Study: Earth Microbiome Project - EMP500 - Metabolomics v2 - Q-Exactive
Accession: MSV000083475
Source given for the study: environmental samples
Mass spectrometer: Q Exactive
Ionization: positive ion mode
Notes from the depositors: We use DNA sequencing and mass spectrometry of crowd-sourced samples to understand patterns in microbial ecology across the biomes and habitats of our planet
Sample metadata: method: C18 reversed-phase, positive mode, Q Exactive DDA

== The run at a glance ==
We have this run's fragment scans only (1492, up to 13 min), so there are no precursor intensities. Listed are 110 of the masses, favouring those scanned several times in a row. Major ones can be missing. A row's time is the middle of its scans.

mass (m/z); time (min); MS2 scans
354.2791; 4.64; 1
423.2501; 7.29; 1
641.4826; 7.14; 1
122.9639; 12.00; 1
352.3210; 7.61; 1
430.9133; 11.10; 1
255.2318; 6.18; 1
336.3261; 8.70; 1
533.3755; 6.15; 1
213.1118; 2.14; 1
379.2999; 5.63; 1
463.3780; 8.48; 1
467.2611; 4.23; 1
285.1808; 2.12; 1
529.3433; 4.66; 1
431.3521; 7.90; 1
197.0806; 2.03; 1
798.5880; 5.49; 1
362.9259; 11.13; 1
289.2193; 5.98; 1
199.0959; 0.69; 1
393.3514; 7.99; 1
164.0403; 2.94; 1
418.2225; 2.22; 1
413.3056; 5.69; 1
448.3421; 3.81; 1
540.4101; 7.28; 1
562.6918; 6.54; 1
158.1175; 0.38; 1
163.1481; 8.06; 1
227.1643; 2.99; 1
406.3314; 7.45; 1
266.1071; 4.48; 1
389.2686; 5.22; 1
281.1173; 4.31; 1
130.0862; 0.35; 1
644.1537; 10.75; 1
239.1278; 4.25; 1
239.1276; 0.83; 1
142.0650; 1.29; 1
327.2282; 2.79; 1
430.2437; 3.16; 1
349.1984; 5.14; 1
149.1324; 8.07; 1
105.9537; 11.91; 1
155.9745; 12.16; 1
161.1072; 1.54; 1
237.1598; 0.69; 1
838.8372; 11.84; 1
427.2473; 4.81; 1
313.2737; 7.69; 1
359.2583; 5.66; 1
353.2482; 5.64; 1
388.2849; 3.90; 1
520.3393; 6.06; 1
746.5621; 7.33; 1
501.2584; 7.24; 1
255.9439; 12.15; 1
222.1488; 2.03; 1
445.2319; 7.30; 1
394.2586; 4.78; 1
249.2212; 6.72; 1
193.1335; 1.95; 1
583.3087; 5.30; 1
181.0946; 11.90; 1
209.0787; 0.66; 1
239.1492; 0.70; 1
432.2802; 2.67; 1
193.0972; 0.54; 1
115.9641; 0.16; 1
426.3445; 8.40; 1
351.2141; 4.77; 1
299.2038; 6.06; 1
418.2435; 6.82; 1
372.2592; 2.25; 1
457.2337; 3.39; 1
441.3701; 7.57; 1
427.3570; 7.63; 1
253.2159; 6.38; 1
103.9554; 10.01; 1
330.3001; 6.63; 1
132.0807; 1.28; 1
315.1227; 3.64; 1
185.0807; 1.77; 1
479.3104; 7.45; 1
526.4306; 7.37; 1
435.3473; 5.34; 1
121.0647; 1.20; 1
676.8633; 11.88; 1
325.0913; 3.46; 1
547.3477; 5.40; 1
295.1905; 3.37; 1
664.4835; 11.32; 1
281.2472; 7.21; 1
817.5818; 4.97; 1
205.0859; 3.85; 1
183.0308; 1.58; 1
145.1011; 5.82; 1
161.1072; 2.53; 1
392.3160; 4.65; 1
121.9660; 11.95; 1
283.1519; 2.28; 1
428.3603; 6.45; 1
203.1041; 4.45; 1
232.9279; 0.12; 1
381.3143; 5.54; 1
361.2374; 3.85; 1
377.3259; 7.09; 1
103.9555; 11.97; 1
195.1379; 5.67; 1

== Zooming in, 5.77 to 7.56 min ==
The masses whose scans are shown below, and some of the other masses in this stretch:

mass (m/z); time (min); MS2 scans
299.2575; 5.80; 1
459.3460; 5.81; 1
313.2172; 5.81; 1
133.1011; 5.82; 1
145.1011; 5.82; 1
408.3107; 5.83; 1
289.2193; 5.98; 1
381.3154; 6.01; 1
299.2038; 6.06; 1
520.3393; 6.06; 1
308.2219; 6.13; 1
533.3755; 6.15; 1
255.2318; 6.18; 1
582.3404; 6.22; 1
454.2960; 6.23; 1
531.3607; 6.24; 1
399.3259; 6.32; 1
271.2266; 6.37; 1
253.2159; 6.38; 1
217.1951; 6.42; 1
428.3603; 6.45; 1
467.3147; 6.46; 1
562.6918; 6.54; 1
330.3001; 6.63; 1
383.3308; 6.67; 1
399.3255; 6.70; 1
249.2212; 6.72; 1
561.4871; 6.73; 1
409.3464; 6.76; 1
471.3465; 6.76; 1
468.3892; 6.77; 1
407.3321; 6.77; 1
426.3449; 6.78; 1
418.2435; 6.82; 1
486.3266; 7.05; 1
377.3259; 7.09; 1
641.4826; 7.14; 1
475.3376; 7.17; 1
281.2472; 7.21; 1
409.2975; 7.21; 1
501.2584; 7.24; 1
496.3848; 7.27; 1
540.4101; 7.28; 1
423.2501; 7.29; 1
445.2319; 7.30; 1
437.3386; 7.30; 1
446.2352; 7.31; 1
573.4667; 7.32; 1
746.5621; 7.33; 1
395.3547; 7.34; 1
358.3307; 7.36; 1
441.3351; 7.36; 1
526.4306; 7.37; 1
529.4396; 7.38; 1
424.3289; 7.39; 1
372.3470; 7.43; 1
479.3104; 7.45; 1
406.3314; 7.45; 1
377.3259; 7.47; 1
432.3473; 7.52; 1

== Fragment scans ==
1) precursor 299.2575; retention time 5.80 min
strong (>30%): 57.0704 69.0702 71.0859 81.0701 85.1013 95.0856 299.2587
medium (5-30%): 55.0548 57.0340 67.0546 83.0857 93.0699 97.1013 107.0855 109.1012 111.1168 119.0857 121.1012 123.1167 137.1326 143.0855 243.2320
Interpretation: The ion is C18H35O3+. Likely class: Glycerolipids.
Peak assignments: 55.0548: C4H7+; 57.0340: C3H5O+; 57.0704: C4H9+; 67.0546: C5H7+; 69.0702: C5H9+; 71.0859: C5H11+; 81.0701: C6H9+; 83.0857: C6H11+; 85.1013: C6H13+; 93.0699: C7H9+; 95.0856: C7H11+; 97.1013: C7H13+; 107.0855: C8H11+; 109.1012: C8H13+ (C10H22O3 lost); 111.1168: C8H15+ (C10H20O3 lost); 119.0857: C9H11+; 123.1167: C9H15+ (C9H20O3 lost); 137.1326: C10H17+ (C8H18O3 lost); 243.2320: C15H31O2+ (C3H4O lost); 299.2587: C18H35O3+ (precursor)

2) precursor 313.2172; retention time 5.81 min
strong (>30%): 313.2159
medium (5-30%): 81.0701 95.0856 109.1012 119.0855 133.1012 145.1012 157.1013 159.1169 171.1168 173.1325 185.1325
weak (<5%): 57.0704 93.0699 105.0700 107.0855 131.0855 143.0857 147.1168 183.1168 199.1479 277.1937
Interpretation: Tentative composition C21H29O2+.
Peak assignments: 57.0704: C4H9+; 81.0701: C6H9+; 93.0699: C7H9+; 95.0856: C7H11+; 105.0700: C8H9+; 107.0855: C8H11+; 109.1012: C8H13+; 119.0855: C9H11+ (C12H18O2 lost); 131.0855: C10H11+ (C11H18O2 lost); 143.0857: C11H11+ (C10H18O2 lost); 157.1013: C12H13+ (C9H16O2 lost); 159.1169: C12H15+ (C9H14O2 lost); 171.1168: C13H15+ (C8H14O2 lost); 173.1325: C13H17+ (C8H12O2 lost); 183.1168: C14H15+ (C7H14O2 lost); 185.1325: C14H17+ (C7H12O2 lost); 199.1479: C15H19+ (C6H10O2 lost); 313.2159: C21H29O2+ (precursor)

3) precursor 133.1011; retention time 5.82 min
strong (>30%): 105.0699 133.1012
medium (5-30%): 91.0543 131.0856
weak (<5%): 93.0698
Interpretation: The ion is C10H13+.
Peak assignments: 91.0543: C7H7+ (C3H6 lost); 93.0698: C7H9+ (C3H4 lost); 105.0699: C8H9+ (C2H4 lost)

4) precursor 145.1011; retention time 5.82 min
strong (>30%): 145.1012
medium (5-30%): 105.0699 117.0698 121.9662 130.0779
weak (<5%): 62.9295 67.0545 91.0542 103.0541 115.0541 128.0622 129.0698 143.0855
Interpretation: The ion is C11H13+. Possibly formed in the source.
Peak assignments: 67.0545: C5H7+ (C6H6 lost); 91.0542: C7H7+ (C4H6 lost); 103.0541: C8H7+ (C3H6 lost); 105.0699: C8H9+ (C3H4 lost); 115.0541: C9H7+ (C2H6 lost); 117.0698: C9H9+ (C2H4 lost); 129.0698: C10H9+ (CH4 lost); 130.0779: C10H10+•

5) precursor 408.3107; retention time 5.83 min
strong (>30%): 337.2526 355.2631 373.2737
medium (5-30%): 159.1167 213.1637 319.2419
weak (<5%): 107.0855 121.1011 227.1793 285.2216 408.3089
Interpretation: The ion is C24H42NO4+. Likely class: Steroids and steroid derivatives.
Peak assignments: 107.0855: C8H11+; 159.1167: C12H15+; 213.1637: C16H21+; 319.2419: C24H31+; 337.2526: C24H33O+; 355.2631: C24H35O2+ (2 H2O + NH3 lost); 373.2737: C24H37O3+ (H2O + NH3 lost); 408.3089: C24H42NO4+ (precursor)

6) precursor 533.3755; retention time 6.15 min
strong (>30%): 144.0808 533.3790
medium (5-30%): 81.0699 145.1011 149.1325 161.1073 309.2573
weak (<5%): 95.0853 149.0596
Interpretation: Small ions: 161.1073 C10H13N2+, 149.1325 C11H17+, 144.0808 C10H10N+, 81.0699 C6H9+. No confident formula. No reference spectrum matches.

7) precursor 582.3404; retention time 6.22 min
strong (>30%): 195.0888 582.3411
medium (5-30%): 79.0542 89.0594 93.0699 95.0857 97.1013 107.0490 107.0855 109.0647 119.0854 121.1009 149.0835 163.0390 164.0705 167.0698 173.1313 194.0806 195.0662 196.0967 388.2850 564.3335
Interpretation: Tentative formulas, best first: C34H48NO7+, score 0.59; C32H49NNaO7+, score 0.35. Under C34H48NO7+: assigned ions: 564.3335 C34H46NO6+, 388.2850 C24H38NO3+, 196.0967 C10H14NO3+, 194.0806 C10H12NO3+, 167.0698 C9H11O3+, 164.0705 C9H10NO2+, 163.0390 C9H7O3+, 119.0854 C9H11+, 109.0647 C7H9O+, 107.0855 C8H11+, 107.0490 C7H7O+, 97.1013 C7H13+, 95.0857 C7H11+, 93.0699 C7H9+, 79.0542 C6H7+. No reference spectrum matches.

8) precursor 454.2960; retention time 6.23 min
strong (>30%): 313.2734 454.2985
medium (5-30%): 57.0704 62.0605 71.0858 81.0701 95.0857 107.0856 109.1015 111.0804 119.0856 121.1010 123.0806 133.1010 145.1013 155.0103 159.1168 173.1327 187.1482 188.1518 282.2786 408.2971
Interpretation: Tentative formulas, best first: C28H40NO4+, score 0.87. Top candidate: [M+H]+ of C28H39NO4. Under C28H40NO4+: assigned ions: 187.1482 C14H19+, 173.1327 C13H17+, 159.1168 C12H15+, 123.0806 C8H11O+, 119.0856 C9H11+, 111.0804 C7H11O+, 109.1015 C8H13+, 107.0856 C8H11+, 95.0857 C7H11+, 81.0701 C6H9+, 71.0858 C5H11+, 62.0605 C2H8NO+, 57.0704 C4H9+. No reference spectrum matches.

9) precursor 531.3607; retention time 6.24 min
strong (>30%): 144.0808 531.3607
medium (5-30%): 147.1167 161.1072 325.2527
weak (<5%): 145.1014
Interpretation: Tentative formulas, best first: C31H51N2O3S+, score 0.71. Top candidate: [M+H]+ of C31H50N2O3S. Under C31H51N2O3S+: fragments: 325.2527 C23H33O+, 161.1072 C10H13N2+, 144.0808 C10H10N+. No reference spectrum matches.

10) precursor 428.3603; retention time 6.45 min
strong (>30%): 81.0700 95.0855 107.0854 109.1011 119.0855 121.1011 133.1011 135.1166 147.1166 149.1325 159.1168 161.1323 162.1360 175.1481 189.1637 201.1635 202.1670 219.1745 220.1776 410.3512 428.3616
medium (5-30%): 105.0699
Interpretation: The ion is C29H47O2+. The selected precursor is its M+1 isotope peak.

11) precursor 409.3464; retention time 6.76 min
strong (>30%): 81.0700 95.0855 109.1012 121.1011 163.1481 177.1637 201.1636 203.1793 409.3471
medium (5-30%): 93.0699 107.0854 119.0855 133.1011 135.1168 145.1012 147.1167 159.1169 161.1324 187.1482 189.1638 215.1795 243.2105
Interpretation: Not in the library, but it fragments like 17(21)-Hopen-6-one (CC(C)C1=C2CCC3(C)C(CCC4C5(C)CCCC(C)(C)C5C(=O)CC43C)C2(C)CC1) offset by -16.0313 = -CH4. Formula C29H44O, [M+H]+. The scaffold is a hypothesis.
Peak assignments: 81.0700: C6H9+; 93.0699: C7H9+; 95.0855: C7H11+; 107.0854: C8H11+; 109.1012: C8H13+; 119.0855: C9H11+; 135.1168: C10H15+; 159.1169: C12H15+; 161.1324: C12H17+; 163.1481: C12H19+; 177.1637: C13H21+; 187.1482: C14H19+; 189.1638: C14H21+; 201.1636: C15H21+; 203.1793: C15H23+; 243.2105: C18H27+ (C11H18O lost); 409.3471: C29H45O+ (precursor)

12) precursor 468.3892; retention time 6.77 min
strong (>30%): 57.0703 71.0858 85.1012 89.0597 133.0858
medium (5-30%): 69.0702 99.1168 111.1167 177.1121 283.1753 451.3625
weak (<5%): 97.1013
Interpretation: Tentatively Hexaethylene glycol monododecyl ether, CCCCCCCCCCCCOCCOCCOCCOCCOCCOCCO or a related isomer (C24H50O7, [M+NH4]+). Likely class: Organooxygen compounds.
Peak assignments: 57.0703: C4H9+; 69.0702: C5H9+; 71.0858: C5H11+; 85.1012: C6H13+; 97.1013: C7H13+; 99.1168: C7H15+; 111.1167: C8H15+; 283.1753: C12H27O7+ (C12H27N lost); 451.3625: C24H51O7+ (NH3 lost)

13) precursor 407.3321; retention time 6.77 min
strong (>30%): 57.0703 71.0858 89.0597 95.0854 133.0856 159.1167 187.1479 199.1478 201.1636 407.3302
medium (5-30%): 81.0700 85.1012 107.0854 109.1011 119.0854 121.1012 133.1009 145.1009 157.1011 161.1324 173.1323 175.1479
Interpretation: Tentative composition C29H43O+. Another ion of the same compound would help confirm this.
Peak assignments: 57.0703: C4H9+; 71.0858: C5H11+; 81.0700: C6H9+; 85.1012: C6H13+; 95.0854: C7H11+; 107.0854: C8H11+; 109.1011: C8H13+; 119.0854: C9H11+; 157.1011: C12H13+; 159.1167: C12H15+; 161.1324: C12H17+; 173.1323: C13H17+; 175.1479: C13H19+; 187.1479: C14H19+; 199.1478: C15H19+; 201.1636: C15H21+; 407.3302: C29H43O+ (precursor)

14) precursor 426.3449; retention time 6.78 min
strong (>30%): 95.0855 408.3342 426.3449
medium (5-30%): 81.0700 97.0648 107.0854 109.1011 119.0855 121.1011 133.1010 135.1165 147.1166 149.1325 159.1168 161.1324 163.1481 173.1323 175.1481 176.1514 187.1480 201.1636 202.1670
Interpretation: The ion is C29H45O2+. The selected precursor is its M+1 isotope peak.

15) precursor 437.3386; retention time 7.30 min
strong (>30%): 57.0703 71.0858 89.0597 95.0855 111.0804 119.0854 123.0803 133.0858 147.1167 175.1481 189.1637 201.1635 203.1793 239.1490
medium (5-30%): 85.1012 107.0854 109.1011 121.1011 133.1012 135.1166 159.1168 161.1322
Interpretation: Small ions: 161.1322 C12H17+, 159.1168 C12H15+, 135.1166 C10H15+, 123.0803 C8H11O+, 119.0854 C9H11+, 111.0804 C7H11O+, 109.1011 C8H13+, 107.0854 C8H11+, 95.0855 C7H11+, 89.0597 C4H9O2+, 85.1012 C6H13+, 71.0858 C5H11+, 57.0703 C4H9+. Tentative formulas, best first: C23H50O5P+, score 0.10. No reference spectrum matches.

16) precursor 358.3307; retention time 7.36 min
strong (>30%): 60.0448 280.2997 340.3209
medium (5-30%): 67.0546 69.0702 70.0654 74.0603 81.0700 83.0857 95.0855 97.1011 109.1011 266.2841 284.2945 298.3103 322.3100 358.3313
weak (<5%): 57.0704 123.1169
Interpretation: Lipid Cer 21:0;O2 (C21H43NO3, [M+H]+); chains and positions are not fixed.
Peak assignments: 57.0704: C4H9+; 60.0448: C2H6NO+; 67.0546: C5H7+; 69.0702: C5H9+; 70.0654: C4H8N+; 74.0603: C3H8NO+; 81.0700: C6H9+; 83.0857: C6H11+; 95.0855: C7H11+; 97.1011: C7H13+; 109.1011: C8H13+; 123.1169: C9H15+; 266.2841: C18H36N+ (C3H8O3 lost); 280.2997: C19H38N+ (C2H6O3 lost); 284.2945: C18H38NO+ (C3H6O2 lost); 298.3103: C19H40NO+ (C2H4O2 lost); 322.3100: C21H40NO+ (2 H2O lost); 340.3209: C21H42NO2+ (H2O lost); 358.3313: C21H44NO3+ (precursor)

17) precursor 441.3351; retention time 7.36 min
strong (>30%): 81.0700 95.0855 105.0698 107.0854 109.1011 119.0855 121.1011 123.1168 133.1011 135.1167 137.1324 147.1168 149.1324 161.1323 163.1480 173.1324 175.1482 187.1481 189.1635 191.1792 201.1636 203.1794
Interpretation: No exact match. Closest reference: Ursolic acid, CC1CCC2(C(=O)O)CCC3(C)C(=CCC4C5(C)CCC(O)C(C)(C)C5CCC43C)C2C1C ([M+H-H2O]+ 439.3571), shifted by +1.9793 (+O -CH2). That gives C29H45O3+. The formula is firmer than the structure.
Peak assignments: 81.0700: C6H9+; 95.0855: C7H11+; 105.0698: C8H9+; 107.0854: C8H11+; 109.1011: C8H13+; 119.0855: C9H11+; 123.1168: C9H15+; 135.1167: C10H15+; 137.1324: C10H17+; 149.1324: C11H17+; 161.1323: C12H17+; 163.1480: C12H19+; 173.1324: C13H17+; 175.1482: C13H19+; 187.1481: C14H19+; 189.1635: C14H21+; 191.1792: C14H23+; 201.1636: C15H21+; 203.1794: C15H23+

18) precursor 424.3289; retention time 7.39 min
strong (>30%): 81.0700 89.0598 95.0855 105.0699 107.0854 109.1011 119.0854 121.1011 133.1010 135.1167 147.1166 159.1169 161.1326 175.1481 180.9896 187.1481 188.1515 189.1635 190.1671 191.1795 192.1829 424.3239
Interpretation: Likely formula C29H46O4 ([M+H-2H2O]+, ion C29H43O2+). Likely class: Steroids and steroid derivatives. The selected precursor is its M+1 isotope peak.

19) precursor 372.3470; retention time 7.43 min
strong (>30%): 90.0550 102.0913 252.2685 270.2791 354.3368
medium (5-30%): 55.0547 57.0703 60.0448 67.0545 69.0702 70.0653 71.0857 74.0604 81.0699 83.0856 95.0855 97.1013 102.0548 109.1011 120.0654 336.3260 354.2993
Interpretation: A weak lead: Cer 22:0;O2, C22H45NO3, [M+H]+.
Peak assignments: 55.0547: C4H7+; 57.0703: C4H9+; 60.0448: C2H6NO+; 67.0545: C5H7+; 69.0702: C5H9+; 70.0653: C4H8N+; 71.0857: C5H11+; 74.0604: C3H8NO+; 81.0699: C6H9+; 83.0856: C6H11+; 90.0550: C3H8NO2+; 95.0855: C7H11+; 97.1013: C7H13+; 102.0548: C4H8NO2+; 102.0913: C5H12NO+; 109.1011: C8H13+; 120.0654: C4H10NO3+; 252.2685: C17H34N+ (C5H12O3 lost); 270.2791: C17H36NO+ (C5H10O2 lost); 336.3260: C22H42NO+ (2 H2O lost); 354.3368: C22H44NO2+ (H2O lost)

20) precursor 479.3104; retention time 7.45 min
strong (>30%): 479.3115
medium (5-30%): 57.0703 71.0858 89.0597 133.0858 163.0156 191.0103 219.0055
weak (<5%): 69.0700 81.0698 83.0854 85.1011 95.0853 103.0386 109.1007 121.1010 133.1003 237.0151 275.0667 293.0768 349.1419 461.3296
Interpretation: Small ions: 109.1007 C8H13+, 103.0386 C4H7O3+, 95.0853 C7H11+, 89.0597 C4H9O2+, 85.1011 C6H13+, 83.0854 C6H11+, 81.0698 C6H9+, 71.0858 C5H11+, 69.0700 C5H9+, 57.0703 C4H9+. No confident formula. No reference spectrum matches.

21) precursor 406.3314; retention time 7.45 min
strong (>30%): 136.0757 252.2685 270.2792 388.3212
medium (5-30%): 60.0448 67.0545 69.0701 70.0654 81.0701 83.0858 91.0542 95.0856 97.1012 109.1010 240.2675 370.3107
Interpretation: Likely formula C25H43NO3 ([M+H]+, ion C25H44NO3+). Likely class: Benzene and substituted derivatives.
Peak assignments: 60.0448: C2H6NO+; 67.0545: C5H7+; 69.0701: C5H9+; 70.0654: C4H8N+; 81.0701: C6H9+; 83.0858: C6H11+; 91.0542: C7H7+; 95.0856: C7H11+; 97.1012: C7H13+; 109.1010: C8H13+; 136.0757: C8H10NO+; 240.2675: C16H34N+ (C9H10O3 lost); 252.2685: C17H34N+ (C8H10O3 lost); 270.2792: C17H36NO+ (C8H8O2 lost); 370.3107: C25H40NO+ (2 H2O lost); 388.3212: C25H42NO2+ (H2O lost)
Chance of each structure for C25H43NO3 [M+H]+: CC(C)CCCCCCCCCCCC(O)C(CO)NC(=O)Cc1ccccc1 (in silico) (12%); CCCCCCCCCCCCCCC(O)C(CO)NC(=O)Cc1ccccc1 (in silico) (11%); none of these (77%)

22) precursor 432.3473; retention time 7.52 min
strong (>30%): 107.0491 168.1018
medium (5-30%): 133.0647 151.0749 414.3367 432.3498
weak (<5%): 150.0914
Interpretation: Tentatively CCCCCCCCC=CCCCCCCCC(=O)NC(CO)Cc1ccc(O)cc1 or a related isomer (C27H45NO3, [M+H]+). Likely class: Benzene and substituted derivatives.
Peak assignments: 107.0491: C7H7O+; 133.0647: C9H9O+; 150.0914: C9H12NO+; 151.0749: C9H11O2+; 168.1018: C9H14NO2+; 414.3367: C27H44NO2+ (H2O lost); 432.3498: C27H46NO3+ (precursor)

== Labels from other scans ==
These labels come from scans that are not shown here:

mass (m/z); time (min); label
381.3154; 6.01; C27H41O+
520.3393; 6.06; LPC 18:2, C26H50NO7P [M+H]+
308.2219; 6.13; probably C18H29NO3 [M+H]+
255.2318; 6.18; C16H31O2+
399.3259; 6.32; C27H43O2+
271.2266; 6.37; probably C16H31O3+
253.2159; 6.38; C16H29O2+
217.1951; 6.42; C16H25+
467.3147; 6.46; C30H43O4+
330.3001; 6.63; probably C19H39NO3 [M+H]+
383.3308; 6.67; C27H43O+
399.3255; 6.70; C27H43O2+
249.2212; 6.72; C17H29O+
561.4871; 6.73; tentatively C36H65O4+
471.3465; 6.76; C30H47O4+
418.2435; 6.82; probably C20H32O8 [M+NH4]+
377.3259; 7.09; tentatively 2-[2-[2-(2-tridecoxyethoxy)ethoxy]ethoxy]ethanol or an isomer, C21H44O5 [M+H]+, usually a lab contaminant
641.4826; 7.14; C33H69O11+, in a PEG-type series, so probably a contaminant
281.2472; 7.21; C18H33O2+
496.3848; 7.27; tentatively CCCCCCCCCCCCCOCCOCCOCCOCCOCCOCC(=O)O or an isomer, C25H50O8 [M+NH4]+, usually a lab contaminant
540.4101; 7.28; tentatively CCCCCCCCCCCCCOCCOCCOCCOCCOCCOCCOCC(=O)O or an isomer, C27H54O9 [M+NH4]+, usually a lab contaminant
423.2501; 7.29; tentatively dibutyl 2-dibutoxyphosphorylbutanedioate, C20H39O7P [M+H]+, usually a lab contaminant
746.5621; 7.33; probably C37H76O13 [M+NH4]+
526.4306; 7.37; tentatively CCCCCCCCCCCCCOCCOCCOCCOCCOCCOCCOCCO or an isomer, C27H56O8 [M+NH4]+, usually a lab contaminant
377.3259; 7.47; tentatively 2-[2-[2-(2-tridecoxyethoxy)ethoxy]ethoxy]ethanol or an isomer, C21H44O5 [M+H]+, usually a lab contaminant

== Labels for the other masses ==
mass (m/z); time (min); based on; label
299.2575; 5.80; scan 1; C18H35O3+
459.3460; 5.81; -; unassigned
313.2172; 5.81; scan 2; tentatively C21H29O2+
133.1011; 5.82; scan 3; C10H13+
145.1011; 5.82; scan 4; C11H13+
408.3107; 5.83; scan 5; C24H42NO4+
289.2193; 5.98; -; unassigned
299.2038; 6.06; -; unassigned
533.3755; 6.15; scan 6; unassigned
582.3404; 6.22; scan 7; unassigned
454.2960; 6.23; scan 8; unassigned
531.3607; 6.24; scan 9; unassigned
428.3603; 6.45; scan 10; perhaps an isotope peak of C29H47O2+
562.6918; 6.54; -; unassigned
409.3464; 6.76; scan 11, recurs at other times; probably C29H44O [M+H]+ (perhaps background, or a peak's tail)
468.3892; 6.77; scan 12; tentatively Hexaethylene glycol monododecyl ether or an isomer, C24H50O7 [M+NH4]+, usually a lab contaminant
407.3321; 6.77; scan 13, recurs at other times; tentatively C29H43O+ (perhaps background, or a peak's tail)
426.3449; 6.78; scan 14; perhaps an isotope peak of C29H45O2+
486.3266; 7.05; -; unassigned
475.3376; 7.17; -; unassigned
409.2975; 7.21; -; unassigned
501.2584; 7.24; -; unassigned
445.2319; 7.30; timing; probably [M+Na]+ of the molecule that gives 423.2501 (tentatively dibutyl 2-dibutoxyphosphorylbutanedioate), usually a lab contaminant
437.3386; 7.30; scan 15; unassigned
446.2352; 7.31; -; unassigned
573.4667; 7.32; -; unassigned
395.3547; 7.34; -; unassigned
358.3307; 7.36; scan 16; Cer 21:0;O2, C21H43NO3 [M+H]+
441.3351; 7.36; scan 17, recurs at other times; C29H45O3+ (perhaps background, or a peak's tail)
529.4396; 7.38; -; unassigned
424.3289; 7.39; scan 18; perhaps an isotope peak of C29H43O2+
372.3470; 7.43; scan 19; tentatively Cer 22:0;O2, C22H45NO3 [M+H]+
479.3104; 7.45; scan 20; unassigned
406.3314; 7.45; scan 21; probably C25H43NO3 [M+H]+
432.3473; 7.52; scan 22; tentatively CCCCCCCCC=CCCCCCCCC(=O)NC(CO)Cc1ccc(O)cc1 or an isomer, C27H45NO3 [M+H]+

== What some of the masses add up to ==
- At 7.29 min, 2 masses probably come from one molecule, tentatively dibutyl 2-dibutoxyphosphorylbutanedioate (C20H39O7P), usually a lab contaminant: 423.2501 [M+H]+ and 445.2319 [M+Na]+.